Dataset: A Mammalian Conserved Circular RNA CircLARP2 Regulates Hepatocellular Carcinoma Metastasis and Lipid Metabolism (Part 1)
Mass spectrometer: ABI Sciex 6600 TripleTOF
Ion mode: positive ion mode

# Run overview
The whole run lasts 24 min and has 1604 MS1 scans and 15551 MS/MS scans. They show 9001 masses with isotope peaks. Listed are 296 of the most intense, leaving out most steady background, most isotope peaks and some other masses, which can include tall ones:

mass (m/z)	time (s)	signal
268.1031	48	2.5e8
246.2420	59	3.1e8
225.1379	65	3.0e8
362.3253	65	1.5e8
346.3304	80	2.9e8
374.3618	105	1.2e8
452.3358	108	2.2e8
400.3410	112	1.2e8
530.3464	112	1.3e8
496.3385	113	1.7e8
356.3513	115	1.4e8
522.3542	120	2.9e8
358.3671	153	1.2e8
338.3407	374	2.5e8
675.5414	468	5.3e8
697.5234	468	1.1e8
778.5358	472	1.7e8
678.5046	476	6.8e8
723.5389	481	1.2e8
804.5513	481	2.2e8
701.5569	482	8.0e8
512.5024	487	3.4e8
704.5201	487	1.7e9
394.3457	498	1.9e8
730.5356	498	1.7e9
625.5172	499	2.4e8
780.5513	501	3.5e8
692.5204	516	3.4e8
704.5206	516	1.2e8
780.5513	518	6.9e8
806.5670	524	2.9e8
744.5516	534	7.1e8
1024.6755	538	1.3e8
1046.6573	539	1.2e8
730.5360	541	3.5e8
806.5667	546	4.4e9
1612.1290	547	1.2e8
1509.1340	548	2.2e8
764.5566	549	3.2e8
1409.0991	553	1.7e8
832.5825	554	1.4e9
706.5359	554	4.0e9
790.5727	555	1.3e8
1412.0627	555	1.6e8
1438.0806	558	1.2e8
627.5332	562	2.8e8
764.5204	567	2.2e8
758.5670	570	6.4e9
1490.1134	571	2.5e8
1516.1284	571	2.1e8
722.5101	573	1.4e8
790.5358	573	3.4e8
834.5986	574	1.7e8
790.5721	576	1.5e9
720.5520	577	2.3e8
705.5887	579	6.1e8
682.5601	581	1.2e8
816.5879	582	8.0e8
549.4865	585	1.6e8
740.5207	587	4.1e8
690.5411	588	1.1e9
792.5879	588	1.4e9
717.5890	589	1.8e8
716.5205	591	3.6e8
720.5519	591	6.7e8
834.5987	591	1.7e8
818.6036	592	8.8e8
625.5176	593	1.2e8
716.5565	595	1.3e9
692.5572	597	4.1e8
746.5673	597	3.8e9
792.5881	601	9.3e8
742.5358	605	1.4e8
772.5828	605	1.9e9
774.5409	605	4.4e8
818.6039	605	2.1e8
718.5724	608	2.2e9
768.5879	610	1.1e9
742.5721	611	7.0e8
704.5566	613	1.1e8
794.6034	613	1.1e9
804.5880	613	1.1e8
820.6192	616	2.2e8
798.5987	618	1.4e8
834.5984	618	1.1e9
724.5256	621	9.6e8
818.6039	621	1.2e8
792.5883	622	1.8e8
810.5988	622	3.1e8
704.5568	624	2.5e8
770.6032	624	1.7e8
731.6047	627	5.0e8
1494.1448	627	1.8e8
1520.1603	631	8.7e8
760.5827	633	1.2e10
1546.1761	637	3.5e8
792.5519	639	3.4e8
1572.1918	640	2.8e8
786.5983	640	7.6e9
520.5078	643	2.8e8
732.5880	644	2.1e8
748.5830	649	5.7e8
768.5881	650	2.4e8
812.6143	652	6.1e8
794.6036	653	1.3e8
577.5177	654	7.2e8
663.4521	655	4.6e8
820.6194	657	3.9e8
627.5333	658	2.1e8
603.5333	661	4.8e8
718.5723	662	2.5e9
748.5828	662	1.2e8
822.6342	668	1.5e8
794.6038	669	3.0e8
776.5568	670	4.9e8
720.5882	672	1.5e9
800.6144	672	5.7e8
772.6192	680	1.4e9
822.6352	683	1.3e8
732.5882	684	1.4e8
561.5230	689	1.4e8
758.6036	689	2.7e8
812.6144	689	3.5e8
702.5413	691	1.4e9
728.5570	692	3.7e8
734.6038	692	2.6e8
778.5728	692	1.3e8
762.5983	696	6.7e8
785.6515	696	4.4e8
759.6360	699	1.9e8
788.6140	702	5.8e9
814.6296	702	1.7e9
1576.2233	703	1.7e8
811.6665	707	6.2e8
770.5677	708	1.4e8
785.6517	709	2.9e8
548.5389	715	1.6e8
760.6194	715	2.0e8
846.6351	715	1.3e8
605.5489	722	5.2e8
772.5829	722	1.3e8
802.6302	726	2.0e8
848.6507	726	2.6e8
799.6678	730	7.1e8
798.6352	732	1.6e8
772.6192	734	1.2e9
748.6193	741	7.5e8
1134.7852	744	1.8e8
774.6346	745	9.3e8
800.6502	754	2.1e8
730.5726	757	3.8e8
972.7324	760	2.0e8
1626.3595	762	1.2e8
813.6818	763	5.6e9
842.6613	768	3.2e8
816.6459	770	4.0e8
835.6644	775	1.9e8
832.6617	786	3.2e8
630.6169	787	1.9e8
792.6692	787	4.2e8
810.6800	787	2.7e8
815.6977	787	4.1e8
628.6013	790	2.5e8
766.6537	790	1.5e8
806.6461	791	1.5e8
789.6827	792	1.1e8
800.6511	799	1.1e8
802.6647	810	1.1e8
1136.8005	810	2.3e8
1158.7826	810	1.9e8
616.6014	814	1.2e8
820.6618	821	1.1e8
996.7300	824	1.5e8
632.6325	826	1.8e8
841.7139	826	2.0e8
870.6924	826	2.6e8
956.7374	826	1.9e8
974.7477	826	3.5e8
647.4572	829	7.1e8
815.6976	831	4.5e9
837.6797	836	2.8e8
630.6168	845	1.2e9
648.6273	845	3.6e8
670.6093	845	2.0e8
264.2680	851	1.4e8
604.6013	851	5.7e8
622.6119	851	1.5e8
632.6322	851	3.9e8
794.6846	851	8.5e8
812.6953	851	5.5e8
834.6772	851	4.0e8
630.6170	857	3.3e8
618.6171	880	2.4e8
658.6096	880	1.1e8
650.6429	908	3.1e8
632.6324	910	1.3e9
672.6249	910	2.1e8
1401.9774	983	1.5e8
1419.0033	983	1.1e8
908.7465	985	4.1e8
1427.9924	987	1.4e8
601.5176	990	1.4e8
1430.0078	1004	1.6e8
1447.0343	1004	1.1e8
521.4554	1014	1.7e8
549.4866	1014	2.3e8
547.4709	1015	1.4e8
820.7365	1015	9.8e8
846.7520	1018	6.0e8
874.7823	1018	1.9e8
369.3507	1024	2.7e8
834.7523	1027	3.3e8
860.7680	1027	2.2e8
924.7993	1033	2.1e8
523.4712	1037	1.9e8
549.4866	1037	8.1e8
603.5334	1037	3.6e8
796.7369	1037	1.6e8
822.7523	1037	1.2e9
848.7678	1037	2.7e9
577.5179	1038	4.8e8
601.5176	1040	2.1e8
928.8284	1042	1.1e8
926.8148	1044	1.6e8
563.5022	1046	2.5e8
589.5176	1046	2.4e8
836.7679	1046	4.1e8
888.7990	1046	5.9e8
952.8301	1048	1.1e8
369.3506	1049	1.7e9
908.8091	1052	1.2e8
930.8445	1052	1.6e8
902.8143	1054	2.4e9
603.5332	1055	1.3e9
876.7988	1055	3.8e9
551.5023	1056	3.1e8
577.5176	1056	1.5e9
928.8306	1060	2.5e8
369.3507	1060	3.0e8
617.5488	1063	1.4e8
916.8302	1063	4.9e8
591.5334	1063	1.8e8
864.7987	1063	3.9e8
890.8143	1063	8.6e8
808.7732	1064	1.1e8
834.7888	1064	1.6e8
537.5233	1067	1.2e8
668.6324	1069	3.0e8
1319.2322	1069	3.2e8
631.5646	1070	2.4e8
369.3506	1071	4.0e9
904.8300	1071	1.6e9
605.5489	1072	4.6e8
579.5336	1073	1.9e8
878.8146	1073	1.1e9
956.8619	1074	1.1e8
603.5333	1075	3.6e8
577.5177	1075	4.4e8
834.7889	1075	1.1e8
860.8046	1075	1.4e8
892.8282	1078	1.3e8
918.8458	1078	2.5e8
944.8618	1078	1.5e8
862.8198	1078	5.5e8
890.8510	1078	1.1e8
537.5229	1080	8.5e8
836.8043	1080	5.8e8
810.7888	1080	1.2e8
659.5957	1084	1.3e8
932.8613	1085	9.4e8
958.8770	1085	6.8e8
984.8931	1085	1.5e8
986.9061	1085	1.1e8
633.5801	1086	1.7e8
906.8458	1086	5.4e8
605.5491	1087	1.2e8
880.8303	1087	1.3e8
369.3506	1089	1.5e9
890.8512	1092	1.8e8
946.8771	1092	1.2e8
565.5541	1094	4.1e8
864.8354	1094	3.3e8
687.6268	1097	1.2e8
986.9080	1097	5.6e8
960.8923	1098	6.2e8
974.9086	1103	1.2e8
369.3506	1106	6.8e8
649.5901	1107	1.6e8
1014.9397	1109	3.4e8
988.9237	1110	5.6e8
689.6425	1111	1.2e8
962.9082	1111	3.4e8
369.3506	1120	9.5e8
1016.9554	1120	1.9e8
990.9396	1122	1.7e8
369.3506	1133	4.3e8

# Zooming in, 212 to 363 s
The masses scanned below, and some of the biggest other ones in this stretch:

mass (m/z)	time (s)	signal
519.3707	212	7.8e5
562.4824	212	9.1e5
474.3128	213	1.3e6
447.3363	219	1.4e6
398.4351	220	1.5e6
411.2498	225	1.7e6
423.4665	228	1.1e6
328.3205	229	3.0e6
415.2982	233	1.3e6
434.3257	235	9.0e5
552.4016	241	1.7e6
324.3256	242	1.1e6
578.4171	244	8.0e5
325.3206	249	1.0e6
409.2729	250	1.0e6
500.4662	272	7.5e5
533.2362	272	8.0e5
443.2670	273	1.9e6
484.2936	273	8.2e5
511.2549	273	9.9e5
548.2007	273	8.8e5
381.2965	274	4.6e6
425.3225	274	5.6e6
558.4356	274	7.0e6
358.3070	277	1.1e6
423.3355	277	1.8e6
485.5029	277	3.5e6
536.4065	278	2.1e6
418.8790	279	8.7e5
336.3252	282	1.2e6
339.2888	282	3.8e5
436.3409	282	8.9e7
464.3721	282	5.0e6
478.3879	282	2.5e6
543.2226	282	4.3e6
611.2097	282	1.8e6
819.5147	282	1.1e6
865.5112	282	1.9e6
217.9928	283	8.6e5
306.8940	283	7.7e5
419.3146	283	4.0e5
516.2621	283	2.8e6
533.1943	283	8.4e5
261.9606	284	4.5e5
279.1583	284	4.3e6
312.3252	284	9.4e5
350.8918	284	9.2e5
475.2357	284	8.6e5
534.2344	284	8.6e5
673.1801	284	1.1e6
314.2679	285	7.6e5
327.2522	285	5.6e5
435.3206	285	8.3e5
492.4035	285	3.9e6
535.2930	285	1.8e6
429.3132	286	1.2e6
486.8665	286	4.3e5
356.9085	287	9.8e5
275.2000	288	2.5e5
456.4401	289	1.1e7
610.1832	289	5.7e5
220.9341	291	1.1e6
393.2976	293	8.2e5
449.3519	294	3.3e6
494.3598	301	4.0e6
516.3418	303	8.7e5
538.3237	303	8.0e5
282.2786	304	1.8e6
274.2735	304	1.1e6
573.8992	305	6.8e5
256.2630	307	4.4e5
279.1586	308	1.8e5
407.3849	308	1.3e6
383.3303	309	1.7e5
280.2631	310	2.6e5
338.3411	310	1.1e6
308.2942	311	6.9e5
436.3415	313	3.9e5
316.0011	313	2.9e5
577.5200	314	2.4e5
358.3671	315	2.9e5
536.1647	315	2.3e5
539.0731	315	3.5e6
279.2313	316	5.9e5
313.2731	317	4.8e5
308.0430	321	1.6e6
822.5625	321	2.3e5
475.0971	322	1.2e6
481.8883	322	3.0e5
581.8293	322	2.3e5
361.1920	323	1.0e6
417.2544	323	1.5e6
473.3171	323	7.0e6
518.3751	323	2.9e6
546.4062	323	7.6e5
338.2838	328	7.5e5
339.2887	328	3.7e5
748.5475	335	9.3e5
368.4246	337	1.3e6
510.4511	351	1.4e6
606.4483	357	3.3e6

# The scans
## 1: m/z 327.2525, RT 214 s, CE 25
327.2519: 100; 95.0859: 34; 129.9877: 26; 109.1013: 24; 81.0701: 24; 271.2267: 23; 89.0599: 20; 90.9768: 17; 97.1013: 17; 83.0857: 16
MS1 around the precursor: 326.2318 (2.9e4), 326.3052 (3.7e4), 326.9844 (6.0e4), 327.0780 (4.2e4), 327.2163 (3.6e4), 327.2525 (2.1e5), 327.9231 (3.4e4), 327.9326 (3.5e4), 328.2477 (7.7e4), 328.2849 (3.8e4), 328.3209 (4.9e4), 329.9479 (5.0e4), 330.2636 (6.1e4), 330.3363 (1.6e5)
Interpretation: A weak lead: MG 16:2, C19H34O4, [M+H]+. Estimated probability 0.63.
Peak assignments: m/z 327.2519 precursor | m/z 271.2267 C16H31O3+ (C3H4O lost) | m/z 109.1013 C8H13+ | m/z 97.1013 C7H13+ | m/z 95.0859 C7H11+ | m/z 83.0857 C6H11+ | m/z 81.0701 C6H9+

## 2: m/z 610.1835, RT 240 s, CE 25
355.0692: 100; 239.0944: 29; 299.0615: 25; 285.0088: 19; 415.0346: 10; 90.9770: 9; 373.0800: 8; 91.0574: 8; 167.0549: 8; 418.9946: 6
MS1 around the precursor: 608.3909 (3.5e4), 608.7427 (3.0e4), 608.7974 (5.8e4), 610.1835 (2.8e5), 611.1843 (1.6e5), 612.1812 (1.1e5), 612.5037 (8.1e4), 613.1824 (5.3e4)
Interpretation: Reads as siloxane background ion. Estimated probability 0.95.

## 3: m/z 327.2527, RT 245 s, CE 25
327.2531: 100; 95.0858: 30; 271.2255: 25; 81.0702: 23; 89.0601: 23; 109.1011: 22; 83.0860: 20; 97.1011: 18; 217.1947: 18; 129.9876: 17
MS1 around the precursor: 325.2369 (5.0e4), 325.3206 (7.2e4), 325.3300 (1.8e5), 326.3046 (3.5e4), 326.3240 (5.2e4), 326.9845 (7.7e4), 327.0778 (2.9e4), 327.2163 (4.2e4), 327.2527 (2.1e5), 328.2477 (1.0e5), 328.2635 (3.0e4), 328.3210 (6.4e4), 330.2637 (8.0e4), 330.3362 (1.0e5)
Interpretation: A weak lead: MG 16:2, C19H34O4, [M+H]+. Estimated probability 0.63.
Peak assignments: m/z 327.2531 precursor | m/z 217.1947 C16H25+ | m/z 109.1011 C8H13+ | m/z 97.1011 C7H13+ | m/z 95.0858 C7H11+ | m/z 83.0860 C6H11+ | m/z 81.0702 C6H9+

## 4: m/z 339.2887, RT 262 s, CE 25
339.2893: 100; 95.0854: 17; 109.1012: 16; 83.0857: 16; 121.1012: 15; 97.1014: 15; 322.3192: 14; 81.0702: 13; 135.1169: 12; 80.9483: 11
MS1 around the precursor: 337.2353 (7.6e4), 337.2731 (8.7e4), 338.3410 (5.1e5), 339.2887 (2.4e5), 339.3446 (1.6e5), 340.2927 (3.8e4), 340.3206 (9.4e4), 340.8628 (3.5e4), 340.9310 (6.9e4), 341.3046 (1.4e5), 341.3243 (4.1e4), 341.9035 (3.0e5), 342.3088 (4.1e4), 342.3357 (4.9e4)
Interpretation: Ion formula C21H39O3+; adduct and structure open. Estimated probability 1.00. Class: Glycerolipids.
Peak assignments: m/z 339.2893 precursor | m/z 135.1169 C10H15+ | m/z 121.1012 C9H13+ | m/z 109.1012 C8H13+ | m/z 97.1014 C7H13+ | m/z 95.0854 C7H11+ | m/z 83.0857 C6H11+ | m/z 81.0702 C6H9+

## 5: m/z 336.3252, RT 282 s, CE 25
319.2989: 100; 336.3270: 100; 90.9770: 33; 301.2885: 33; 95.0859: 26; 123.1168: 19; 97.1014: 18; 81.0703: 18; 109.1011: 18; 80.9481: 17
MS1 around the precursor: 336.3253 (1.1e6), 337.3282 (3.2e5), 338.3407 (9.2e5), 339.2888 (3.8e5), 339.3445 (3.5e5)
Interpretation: A weak lead: FA 22:2 amide, C22H41NO, [M+H]+. Estimated probability 0.72.
Peak assignments: m/z 336.3270 precursor | m/z 319.2989 C22H39O+ (NH3 lost) | m/z 301.2885 C22H37+ (H2O + NH3 lost) | m/z 123.1168 C9H15+ | m/z 109.1011 C8H13+ | m/z 97.1014 C7H13+ | m/z 95.0859 C7H11+ | m/z 81.0703 C6H9+

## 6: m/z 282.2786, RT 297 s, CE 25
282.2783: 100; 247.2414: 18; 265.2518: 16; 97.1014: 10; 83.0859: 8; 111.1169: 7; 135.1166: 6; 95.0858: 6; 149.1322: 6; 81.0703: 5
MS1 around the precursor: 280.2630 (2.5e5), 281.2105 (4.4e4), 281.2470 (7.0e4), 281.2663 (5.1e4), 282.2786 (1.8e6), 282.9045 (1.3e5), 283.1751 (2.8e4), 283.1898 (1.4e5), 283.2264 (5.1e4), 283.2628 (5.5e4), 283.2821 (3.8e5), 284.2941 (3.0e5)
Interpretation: A weak lead: FA 18:1 amide, C18H35NO, [M+H]+. Estimated probability 0.55.
Peak assignments: m/z 282.2783 precursor | m/z 265.2518 C18H33O+ (NH3 lost) | m/z 247.2414 C18H31+ (H2O + NH3 lost) | m/z 149.1322 C11H17+ | m/z 135.1166 C10H15+ | m/z 111.1169 C8H15+ | m/z 97.1014 C7H13+ | m/z 95.0858 C7H11+ | m/z 83.0859 C6H11+ | m/z 81.0703 C6H9+

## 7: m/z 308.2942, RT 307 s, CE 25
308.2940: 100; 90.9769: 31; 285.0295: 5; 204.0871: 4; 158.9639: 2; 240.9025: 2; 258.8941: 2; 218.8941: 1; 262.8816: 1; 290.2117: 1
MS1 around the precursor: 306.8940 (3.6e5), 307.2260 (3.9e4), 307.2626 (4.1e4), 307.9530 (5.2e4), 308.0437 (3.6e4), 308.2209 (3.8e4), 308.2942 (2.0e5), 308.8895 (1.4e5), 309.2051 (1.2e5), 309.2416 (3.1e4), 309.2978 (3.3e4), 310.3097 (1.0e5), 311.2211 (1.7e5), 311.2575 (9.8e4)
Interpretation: Tentative composition C20H38NO+. This spectrum alone may not be enough to confirm it.

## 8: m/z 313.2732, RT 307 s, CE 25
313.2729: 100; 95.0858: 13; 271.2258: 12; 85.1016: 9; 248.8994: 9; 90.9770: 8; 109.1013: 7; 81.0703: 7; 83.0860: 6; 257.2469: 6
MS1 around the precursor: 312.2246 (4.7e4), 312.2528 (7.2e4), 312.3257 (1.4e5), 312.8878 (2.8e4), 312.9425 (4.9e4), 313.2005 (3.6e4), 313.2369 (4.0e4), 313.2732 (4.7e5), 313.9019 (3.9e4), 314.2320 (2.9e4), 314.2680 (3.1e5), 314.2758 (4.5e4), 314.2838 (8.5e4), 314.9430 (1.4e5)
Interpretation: Likely the lipid MG 16:0 (C19H38O4, [M+H-H2O]+). Estimated probability 0.72.
Peak assignments: m/z 313.2729 precursor | m/z 257.2469 C16H33O2+ (C3H4O lost) | m/z 109.1013 C8H13+ | m/z 95.0858 C7H11+ | m/z 85.1016 C6H13+ | m/z 83.0860 C6H11+ | m/z 81.0703 C6H9+

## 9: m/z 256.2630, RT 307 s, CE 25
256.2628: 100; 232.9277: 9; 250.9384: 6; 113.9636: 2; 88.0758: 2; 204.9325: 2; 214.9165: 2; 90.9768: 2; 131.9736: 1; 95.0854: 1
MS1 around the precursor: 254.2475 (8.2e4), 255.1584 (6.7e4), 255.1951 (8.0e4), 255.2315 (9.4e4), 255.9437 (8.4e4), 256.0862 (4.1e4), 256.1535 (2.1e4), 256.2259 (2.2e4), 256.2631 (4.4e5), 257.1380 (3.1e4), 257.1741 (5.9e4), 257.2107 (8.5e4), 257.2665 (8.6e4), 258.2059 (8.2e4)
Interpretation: Tentative composition C16H34NO+. This spectrum alone may not be enough to confirm it.

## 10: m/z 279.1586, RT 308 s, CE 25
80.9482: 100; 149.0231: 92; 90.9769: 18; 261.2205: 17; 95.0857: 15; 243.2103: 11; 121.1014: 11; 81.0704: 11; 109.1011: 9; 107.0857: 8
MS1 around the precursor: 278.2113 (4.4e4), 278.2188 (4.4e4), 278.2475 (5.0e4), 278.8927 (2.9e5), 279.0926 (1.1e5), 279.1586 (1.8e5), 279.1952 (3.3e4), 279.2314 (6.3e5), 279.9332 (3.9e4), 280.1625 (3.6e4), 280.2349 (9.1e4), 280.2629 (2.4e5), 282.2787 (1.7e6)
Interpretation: Ion formula C16H23O4+; adduct and structure open. The spectrum may be mixed.

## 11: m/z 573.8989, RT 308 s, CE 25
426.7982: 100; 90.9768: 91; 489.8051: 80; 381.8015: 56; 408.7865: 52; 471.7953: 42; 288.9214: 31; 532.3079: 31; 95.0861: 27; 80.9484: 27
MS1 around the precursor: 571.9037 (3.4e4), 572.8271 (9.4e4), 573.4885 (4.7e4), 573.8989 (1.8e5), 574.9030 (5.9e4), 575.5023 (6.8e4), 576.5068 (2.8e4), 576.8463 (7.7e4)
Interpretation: Reads as inorganic or metal-containing ion. Estimated probability 0.80.

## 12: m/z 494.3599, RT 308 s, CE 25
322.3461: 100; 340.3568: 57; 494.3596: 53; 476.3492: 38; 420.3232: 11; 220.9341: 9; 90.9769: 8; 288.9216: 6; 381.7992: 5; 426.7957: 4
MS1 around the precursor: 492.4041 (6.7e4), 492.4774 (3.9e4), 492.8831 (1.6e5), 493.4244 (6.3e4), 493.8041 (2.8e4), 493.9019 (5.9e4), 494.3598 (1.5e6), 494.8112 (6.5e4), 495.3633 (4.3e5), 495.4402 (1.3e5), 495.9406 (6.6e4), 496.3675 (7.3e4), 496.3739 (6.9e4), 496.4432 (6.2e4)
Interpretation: Likely the lipid LPE O-20:1 (C25H52NO6P, [M+H]+). Estimated probability 0.89.
Peak assignments: m/z 494.3596 precursor | m/z 476.3492 C25H51NO5P+ (H2O lost) | m/z 420.3232 C22H47NO4P+ (C3H6O2 lost) | m/z 340.3568 C22H46NO+ | m/z 322.3461 C22H44N+

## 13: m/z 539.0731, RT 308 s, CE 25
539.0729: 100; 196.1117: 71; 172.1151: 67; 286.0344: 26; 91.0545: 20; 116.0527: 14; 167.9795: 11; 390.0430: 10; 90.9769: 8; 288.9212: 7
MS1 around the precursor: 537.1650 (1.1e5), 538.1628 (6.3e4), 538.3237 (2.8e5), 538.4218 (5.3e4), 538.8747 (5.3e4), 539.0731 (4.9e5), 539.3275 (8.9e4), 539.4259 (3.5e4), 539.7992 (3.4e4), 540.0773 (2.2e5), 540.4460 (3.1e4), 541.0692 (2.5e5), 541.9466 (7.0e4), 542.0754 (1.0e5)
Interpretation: Fragments with one fitting formula: 91.0545 C7H7+. Often a marker: 91.0545 (benzyl or tropylium); isomers are possible. No formula scored well. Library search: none.

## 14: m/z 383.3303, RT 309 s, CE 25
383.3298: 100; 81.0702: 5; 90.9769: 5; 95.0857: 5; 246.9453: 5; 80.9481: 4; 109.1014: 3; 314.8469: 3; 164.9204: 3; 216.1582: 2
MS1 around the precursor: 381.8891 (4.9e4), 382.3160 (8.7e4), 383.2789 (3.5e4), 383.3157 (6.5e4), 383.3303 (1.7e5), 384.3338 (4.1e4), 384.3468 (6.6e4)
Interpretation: Tentative composition C27H43O+. This spectrum alone may not be enough to confirm it.

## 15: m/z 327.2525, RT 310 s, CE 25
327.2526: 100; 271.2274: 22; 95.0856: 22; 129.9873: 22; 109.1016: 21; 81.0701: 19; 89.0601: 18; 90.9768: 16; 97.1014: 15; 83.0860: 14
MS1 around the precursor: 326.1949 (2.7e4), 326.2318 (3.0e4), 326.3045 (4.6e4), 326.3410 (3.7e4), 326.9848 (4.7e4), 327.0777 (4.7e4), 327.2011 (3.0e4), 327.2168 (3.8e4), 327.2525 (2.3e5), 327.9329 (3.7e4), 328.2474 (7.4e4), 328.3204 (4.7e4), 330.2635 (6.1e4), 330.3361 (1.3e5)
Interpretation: A weak lead: MG 16:2, C19H34O4, [M+H]+. Estimated probability 0.63.
Peak assignments: m/z 327.2526 precursor | m/z 271.2274 C16H31O3+ (C3H4O lost) | m/z 109.1016 C8H13+ | m/z 97.1014 C7H13+ | m/z 95.0856 C7H11+ | m/z 83.0860 C6H11+ | m/z 81.0701 C6H9+

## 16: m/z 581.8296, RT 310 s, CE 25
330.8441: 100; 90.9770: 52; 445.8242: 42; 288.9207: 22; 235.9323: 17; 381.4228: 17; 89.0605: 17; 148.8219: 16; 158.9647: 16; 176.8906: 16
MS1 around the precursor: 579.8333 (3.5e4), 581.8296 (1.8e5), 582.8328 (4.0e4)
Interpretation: Reads as inorganic or metal-containing ion. Estimated probability 0.65.

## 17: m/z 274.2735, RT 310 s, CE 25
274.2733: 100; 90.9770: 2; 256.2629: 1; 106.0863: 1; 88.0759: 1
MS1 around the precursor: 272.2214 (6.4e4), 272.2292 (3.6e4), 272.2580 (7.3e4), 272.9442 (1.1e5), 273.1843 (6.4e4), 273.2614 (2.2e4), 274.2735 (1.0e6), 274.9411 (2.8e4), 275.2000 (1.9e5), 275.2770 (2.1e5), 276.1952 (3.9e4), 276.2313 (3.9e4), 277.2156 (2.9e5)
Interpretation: Ion formula C16H36NO2+; adduct and structure open. Estimated probability 1.00.
Peak assignments: m/z 274.2733 precursor | m/z 256.2629 C16H34NO+ (H2O lost) | m/z 106.0863 C4H12NO2+ | m/z 88.0759 C4H10NO+

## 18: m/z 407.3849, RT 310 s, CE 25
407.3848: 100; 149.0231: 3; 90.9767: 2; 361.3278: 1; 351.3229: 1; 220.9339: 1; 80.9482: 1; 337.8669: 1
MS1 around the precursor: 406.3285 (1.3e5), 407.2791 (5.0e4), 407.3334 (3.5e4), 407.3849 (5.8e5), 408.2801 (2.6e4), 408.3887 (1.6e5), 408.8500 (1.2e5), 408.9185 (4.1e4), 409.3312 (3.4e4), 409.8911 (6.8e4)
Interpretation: Precursor loses C4H8 to 351.3229. Fragments with one fitting formula: 149.0231 C8H5O3+. Often a marker: 149.0231 (phthalate); isomers are possible. No formula scored well. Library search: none.

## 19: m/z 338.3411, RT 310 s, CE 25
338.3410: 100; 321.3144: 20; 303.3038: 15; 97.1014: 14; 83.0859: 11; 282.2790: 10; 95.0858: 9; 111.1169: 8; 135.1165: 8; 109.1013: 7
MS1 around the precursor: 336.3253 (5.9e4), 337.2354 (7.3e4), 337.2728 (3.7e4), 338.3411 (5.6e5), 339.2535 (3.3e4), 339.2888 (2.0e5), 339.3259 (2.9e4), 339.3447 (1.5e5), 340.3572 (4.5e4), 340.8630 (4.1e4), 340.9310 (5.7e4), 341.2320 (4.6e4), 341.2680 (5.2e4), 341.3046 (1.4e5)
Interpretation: Ion formula C22H44NO+; adduct and structure open. Estimated probability 1.00. Class: Fatty Acyls.
Peak assignments: m/z 338.3410 precursor | m/z 282.2790 C18H36NO+ (C4H8 lost) | m/z 135.1165 C10H15+ | m/z 111.1169 C8H15+ | m/z 109.1013 C8H13+ | m/z 97.1014 C7H13+ | m/z 95.0858 C7H11+ | m/z 83.0859 C6H11+

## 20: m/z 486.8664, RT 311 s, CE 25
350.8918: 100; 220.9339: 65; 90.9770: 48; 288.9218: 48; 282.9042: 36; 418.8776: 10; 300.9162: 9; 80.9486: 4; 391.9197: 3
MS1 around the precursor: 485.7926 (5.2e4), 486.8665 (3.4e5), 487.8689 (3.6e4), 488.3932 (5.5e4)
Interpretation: Reads as inorganic or metal-containing ion. Estimated probability 0.80.

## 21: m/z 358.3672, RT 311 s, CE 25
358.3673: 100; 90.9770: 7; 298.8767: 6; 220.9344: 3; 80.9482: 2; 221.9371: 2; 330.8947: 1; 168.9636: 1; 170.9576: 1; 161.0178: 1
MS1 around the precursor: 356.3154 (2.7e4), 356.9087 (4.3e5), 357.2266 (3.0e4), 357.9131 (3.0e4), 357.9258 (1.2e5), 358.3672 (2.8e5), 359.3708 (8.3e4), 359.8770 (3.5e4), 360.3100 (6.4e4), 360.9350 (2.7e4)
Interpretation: Tentative composition C22H48NO2+. This scan alone may not settle the call.

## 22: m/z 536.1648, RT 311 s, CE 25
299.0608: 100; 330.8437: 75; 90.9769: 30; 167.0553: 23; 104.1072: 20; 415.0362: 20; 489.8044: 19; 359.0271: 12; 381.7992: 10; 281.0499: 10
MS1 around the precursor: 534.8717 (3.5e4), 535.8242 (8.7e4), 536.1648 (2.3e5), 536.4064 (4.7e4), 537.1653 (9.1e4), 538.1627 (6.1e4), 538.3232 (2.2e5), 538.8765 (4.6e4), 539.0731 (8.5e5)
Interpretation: Reads as siloxane background ion. Estimated probability 0.95.

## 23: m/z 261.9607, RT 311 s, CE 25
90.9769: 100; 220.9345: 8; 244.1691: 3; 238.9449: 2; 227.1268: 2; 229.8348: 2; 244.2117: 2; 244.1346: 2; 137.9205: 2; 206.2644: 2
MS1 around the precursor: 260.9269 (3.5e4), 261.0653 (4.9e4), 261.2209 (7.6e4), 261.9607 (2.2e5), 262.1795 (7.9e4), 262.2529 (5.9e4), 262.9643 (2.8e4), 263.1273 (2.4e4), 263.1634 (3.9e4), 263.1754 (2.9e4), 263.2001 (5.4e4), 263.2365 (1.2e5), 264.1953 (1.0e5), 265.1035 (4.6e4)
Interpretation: Reads as inorganic or metal-containing ion. Estimated probability 0.80.

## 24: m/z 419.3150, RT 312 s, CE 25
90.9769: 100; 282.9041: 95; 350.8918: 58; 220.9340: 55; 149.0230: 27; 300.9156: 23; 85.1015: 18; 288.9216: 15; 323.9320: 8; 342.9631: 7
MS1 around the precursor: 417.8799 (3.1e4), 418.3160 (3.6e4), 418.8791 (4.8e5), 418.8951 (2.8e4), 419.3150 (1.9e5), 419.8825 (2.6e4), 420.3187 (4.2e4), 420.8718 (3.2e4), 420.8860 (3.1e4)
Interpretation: Ion formula C26H43O4+; adduct and structure open. Much of the strong signal is not assigned to this ion. The spectrum may be mixed.

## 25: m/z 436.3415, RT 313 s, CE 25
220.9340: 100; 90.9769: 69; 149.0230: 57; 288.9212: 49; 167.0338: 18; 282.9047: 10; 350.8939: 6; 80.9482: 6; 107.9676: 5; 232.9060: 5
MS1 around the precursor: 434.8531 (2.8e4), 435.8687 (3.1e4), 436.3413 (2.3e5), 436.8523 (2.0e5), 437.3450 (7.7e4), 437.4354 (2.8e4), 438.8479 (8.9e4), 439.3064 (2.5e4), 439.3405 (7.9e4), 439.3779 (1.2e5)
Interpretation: Ion formula C26H46NO4+; adduct and structure open. This ion alone may not settle the call. Much of the strong signal is not assigned to this ion.

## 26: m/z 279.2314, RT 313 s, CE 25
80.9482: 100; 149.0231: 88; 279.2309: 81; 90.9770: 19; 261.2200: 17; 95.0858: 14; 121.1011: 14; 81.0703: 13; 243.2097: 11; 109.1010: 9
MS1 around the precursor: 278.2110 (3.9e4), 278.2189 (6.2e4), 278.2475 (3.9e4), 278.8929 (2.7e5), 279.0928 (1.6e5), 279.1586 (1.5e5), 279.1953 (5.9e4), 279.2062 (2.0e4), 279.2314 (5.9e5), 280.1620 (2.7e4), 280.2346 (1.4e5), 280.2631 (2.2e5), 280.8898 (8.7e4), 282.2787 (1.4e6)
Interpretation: Ion formula C18H31O2+; adduct and structure open. This ion alone may not settle the call. The spectrum may be mixed.

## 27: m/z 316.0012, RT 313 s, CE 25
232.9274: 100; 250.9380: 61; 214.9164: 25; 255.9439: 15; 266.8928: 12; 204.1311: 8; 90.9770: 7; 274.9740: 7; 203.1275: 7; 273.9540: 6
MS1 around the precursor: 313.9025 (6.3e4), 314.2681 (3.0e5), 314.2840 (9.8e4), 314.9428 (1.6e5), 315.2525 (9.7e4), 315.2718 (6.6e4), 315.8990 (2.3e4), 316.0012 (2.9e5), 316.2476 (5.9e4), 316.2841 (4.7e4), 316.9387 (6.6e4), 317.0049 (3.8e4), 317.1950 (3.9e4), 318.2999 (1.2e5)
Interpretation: Reads as inorganic or metal-containing ion. Estimated probability 0.80.

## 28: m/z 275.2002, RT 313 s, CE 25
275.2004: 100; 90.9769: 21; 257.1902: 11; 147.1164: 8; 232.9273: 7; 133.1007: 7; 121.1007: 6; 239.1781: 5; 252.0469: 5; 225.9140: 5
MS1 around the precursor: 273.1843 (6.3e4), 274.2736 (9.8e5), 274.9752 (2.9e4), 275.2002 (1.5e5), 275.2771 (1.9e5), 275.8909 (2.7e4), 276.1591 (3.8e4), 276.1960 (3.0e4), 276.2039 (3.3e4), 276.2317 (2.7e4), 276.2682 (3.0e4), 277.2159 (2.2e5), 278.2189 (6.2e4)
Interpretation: Ion formula C18H27O2+; adduct and structure open. This ion alone may not settle the call. Estimated probability 0.95. The spectrum may be mixed.
Peak assignments: m/z 275.2004 precursor | m/z 257.1902 C18H25O+ (H2O lost) | m/z 147.1164 C11H15+ | m/z 133.1007 C10H13+ | m/z 121.1007 C9H13+

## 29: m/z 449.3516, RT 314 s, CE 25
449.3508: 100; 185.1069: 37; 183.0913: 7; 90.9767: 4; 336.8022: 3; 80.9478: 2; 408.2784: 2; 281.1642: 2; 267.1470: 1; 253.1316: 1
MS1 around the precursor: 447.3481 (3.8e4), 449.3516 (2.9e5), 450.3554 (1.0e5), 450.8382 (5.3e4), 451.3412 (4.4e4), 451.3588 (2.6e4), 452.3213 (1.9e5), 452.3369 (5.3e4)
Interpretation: Likely the lipid FA 18:1 amide of n-phenyl-1,4-benzenediamine (C30H44N2O, [M+H]+). Estimated probability 0.76.
Peak assignments: m/z 449.3508 precursor | m/z 281.1642 C18H21N2O+ | m/z 185.1069 C12H13N2+ | m/z 183.0913 C12H11N2+

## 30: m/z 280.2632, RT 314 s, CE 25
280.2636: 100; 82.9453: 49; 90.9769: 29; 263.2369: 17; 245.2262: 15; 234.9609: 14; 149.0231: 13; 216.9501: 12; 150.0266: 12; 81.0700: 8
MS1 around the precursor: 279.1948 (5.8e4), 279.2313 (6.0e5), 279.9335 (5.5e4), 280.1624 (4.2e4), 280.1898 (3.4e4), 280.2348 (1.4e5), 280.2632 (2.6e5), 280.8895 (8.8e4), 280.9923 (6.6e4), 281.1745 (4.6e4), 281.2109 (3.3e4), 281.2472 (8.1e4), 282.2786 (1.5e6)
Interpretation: Tentative composition C18H34NO+. This ion alone may not settle the call. The spectrum may be mixed.

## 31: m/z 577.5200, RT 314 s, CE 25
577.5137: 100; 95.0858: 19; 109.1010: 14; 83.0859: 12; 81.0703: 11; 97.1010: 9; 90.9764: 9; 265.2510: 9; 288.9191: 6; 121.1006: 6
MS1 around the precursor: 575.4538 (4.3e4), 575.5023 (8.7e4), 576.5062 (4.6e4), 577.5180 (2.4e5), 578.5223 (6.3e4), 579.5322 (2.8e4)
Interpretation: Fragments with one fitting formula: 109.1010 C8H13+, 97.1010 C7H13+, 95.0858 C7H11+, 83.0859 C6H11+, 81.0703 C6H9+. No formula scored well. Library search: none.

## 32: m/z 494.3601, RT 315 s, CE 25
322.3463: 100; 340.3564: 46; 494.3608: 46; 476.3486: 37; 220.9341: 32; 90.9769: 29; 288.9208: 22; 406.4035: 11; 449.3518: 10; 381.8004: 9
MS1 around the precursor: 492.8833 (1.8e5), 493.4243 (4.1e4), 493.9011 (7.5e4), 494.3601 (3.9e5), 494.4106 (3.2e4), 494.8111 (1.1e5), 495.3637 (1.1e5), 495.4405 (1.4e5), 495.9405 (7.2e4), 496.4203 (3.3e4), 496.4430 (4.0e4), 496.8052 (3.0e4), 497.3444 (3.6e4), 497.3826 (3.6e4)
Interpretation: Likely the lipid LPE O-20:1 (C25H52NO6P, [M+H]+).

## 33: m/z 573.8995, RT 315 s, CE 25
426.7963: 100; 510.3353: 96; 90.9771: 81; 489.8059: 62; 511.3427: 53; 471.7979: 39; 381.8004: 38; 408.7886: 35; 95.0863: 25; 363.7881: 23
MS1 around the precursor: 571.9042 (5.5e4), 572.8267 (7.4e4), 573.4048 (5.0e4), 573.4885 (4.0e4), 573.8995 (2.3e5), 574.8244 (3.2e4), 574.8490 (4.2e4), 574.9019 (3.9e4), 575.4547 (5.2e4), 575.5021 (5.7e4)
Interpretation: Reads as inorganic or metal-containing ion. Estimated probability 0.80.

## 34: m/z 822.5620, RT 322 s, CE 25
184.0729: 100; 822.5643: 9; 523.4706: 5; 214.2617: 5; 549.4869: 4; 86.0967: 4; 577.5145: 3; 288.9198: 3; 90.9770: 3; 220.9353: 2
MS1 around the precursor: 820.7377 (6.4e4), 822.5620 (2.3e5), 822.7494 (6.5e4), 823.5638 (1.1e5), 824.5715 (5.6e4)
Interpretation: Likely the lipid PC 38:6;O (C46H80NO9P, [M+H]+). Estimated probability 0.87.
Peak assignments: m/z 822.5643 precursor | m/z 549.4869 C35H65O4+ | m/z 184.0729 C5H15NO4P+

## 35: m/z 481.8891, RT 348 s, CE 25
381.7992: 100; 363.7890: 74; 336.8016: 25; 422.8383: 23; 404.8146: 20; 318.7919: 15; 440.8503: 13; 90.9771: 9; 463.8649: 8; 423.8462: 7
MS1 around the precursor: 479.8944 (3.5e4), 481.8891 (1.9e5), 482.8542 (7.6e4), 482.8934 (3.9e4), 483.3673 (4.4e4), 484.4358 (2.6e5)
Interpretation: Reads as inorganic or metal-containing ion. Estimated probability 0.80.

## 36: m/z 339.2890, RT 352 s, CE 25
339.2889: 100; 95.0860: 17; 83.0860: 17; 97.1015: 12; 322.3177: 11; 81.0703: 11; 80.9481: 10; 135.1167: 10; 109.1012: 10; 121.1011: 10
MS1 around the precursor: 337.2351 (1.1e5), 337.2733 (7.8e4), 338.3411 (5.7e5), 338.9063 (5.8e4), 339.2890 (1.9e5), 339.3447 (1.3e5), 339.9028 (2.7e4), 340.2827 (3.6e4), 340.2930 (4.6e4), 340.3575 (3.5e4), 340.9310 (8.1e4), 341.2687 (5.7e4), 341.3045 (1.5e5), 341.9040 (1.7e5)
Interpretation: Ion formula C21H39O3+; adduct and structure open. Estimated probability 0.98. Class: Glycerolipids.
Peak assignments: m/z 339.2889 precursor | m/z 135.1167 C10H15+ | m/z 121.1011 C9H13+ | m/z 109.1012 C8H13+ | m/z 97.1015 C7H13+ | m/z 95.0860 C7H11+ | m/z 83.0860 C6H11+ | m/z 81.0703 C6H9+

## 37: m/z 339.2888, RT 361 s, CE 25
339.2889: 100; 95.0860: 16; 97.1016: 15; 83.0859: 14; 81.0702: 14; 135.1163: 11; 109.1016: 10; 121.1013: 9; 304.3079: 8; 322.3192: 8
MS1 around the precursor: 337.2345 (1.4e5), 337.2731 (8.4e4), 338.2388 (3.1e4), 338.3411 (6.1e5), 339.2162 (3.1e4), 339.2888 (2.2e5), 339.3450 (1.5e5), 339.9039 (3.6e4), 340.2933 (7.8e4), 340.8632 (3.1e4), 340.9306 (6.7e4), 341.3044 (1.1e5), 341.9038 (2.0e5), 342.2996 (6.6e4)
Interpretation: Ion formula C21H39O3+; adduct and structure open. Estimated probability 1.00. Class: Glycerolipids.
Peak assignments: m/z 339.2889 precursor | m/z 135.1163 C10H15+ | m/z 121.1013 C9H13+ | m/z 109.1016 C8H13+ | m/z 97.1016 C7H13+ | m/z 95.0860 C7H11+ | m/z 83.0859 C6H11+ | m/z 81.0702 C6H9+

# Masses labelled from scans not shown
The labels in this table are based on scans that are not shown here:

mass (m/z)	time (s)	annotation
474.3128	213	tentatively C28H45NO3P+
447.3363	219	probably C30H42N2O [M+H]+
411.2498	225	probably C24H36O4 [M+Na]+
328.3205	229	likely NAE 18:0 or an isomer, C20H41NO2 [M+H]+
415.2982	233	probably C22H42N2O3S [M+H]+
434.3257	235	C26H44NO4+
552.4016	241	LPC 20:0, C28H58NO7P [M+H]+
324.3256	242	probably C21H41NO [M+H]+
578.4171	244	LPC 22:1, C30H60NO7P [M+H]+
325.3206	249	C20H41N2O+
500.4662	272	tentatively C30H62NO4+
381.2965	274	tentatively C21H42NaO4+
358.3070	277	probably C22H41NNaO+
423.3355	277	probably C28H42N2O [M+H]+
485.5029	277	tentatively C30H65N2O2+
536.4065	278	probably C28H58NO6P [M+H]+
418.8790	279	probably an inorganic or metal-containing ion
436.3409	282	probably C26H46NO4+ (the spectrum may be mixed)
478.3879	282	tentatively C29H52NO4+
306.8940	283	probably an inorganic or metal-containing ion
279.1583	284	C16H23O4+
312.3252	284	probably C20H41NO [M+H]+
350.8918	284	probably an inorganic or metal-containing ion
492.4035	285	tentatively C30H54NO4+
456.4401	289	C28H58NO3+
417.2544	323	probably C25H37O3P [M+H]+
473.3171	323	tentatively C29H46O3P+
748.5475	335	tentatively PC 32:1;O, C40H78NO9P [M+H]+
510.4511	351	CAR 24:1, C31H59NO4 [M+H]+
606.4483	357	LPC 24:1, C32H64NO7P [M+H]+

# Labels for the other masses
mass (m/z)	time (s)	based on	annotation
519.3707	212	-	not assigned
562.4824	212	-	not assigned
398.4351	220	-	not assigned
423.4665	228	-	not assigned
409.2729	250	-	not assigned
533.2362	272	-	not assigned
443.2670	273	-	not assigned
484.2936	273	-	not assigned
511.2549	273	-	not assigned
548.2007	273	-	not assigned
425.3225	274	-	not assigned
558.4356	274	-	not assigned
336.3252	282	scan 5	tentatively FA 22:2 amide, C22H41NO [M+H]+, usually a lab contaminant
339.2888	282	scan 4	C21H39O3+
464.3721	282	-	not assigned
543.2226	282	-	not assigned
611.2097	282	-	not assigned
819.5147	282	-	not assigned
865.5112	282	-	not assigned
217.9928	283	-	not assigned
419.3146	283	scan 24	probably C26H43O4+ (the spectrum may be mixed)
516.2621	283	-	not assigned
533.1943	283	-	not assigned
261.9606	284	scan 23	probably an inorganic or metal-containing ion
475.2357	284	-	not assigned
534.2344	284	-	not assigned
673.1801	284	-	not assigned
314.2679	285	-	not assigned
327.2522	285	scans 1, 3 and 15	tentatively MG 16:2, C19H34O4 [M+H]+
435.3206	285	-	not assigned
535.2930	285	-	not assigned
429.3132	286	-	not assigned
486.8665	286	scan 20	probably an inorganic or metal-containing ion
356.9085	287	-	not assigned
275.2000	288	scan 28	probably C18H27O2+ (the spectrum may be mixed)
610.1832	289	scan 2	probably a siloxane background ion
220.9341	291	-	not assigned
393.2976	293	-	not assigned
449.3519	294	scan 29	likely FA 18:1 amide of n-phenyl-1,4-benzenediamine, C30H44N2O [M+H]+
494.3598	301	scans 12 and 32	likely LPE O-20:1, C25H52NO6P [M+H]+
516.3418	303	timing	probably [M+Na]+ of the molecule that gives 494.3598 (likely LPE O-20:1)
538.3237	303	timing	probably [M+2Na-H]+ of the molecule that gives 494.3598 (likely LPE O-20:1)
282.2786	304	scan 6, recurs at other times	tentatively FA 18:1 amide, C18H35NO [M+H]+, usually a lab contaminant (perhaps background, or a peak's tail)
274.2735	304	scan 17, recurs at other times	C16H36NO2+ (perhaps background, or a peak's tail)
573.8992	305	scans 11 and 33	probably an inorganic or metal-containing ion
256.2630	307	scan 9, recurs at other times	tentatively C16H34NO+ (perhaps background, or a peak's tail)
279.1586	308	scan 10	probably C16H23O4+ (the spectrum may be mixed)
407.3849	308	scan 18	not assigned
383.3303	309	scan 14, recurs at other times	tentatively C27H43O+ (perhaps background, or a peak's tail)
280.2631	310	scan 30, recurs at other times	tentatively C18H34NO+ (the spectrum may be mixed) (perhaps background, or a peak's tail)
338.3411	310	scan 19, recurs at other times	C22H44NO+ (perhaps background, or a peak's tail)
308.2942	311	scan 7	tentatively C20H38NO+
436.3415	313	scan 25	probably C26H46NO4+ (the spectrum may be mixed)
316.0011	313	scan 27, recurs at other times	probably an inorganic or metal-containing ion (perhaps background, or a peak's tail)
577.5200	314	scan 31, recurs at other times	not assigned (perhaps background, or a peak's tail)
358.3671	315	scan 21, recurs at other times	tentatively C22H48NO2+ (perhaps background, or a peak's tail)
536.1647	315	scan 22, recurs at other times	probably a siloxane background ion (perhaps background, or a peak's tail)
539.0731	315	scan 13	not assigned
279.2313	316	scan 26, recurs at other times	probably C18H31O2+ (the spectrum may be mixed) (perhaps background, or a peak's tail)
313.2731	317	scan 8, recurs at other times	likely MG 16:0, C19H38O4 [M+H-H2O]+ (perhaps background, or a peak's tail)
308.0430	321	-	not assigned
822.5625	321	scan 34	likely PC 38:6;O, C46H80NO9P [M+H]+
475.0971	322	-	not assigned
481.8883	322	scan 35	probably an inorganic or metal-containing ion
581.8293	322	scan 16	probably an inorganic or metal-containing ion
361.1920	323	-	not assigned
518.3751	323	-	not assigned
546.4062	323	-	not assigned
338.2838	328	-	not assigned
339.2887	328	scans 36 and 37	C21H39O3+
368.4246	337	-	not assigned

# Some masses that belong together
- At 301 s, 3 masses probably come from one molecule, likely LPE O-20:1 (C25H52NO6P): 494.3598 [M+H]+, 516.3418 [M+Na]+ and 538.3237 [M+2Na-H]+.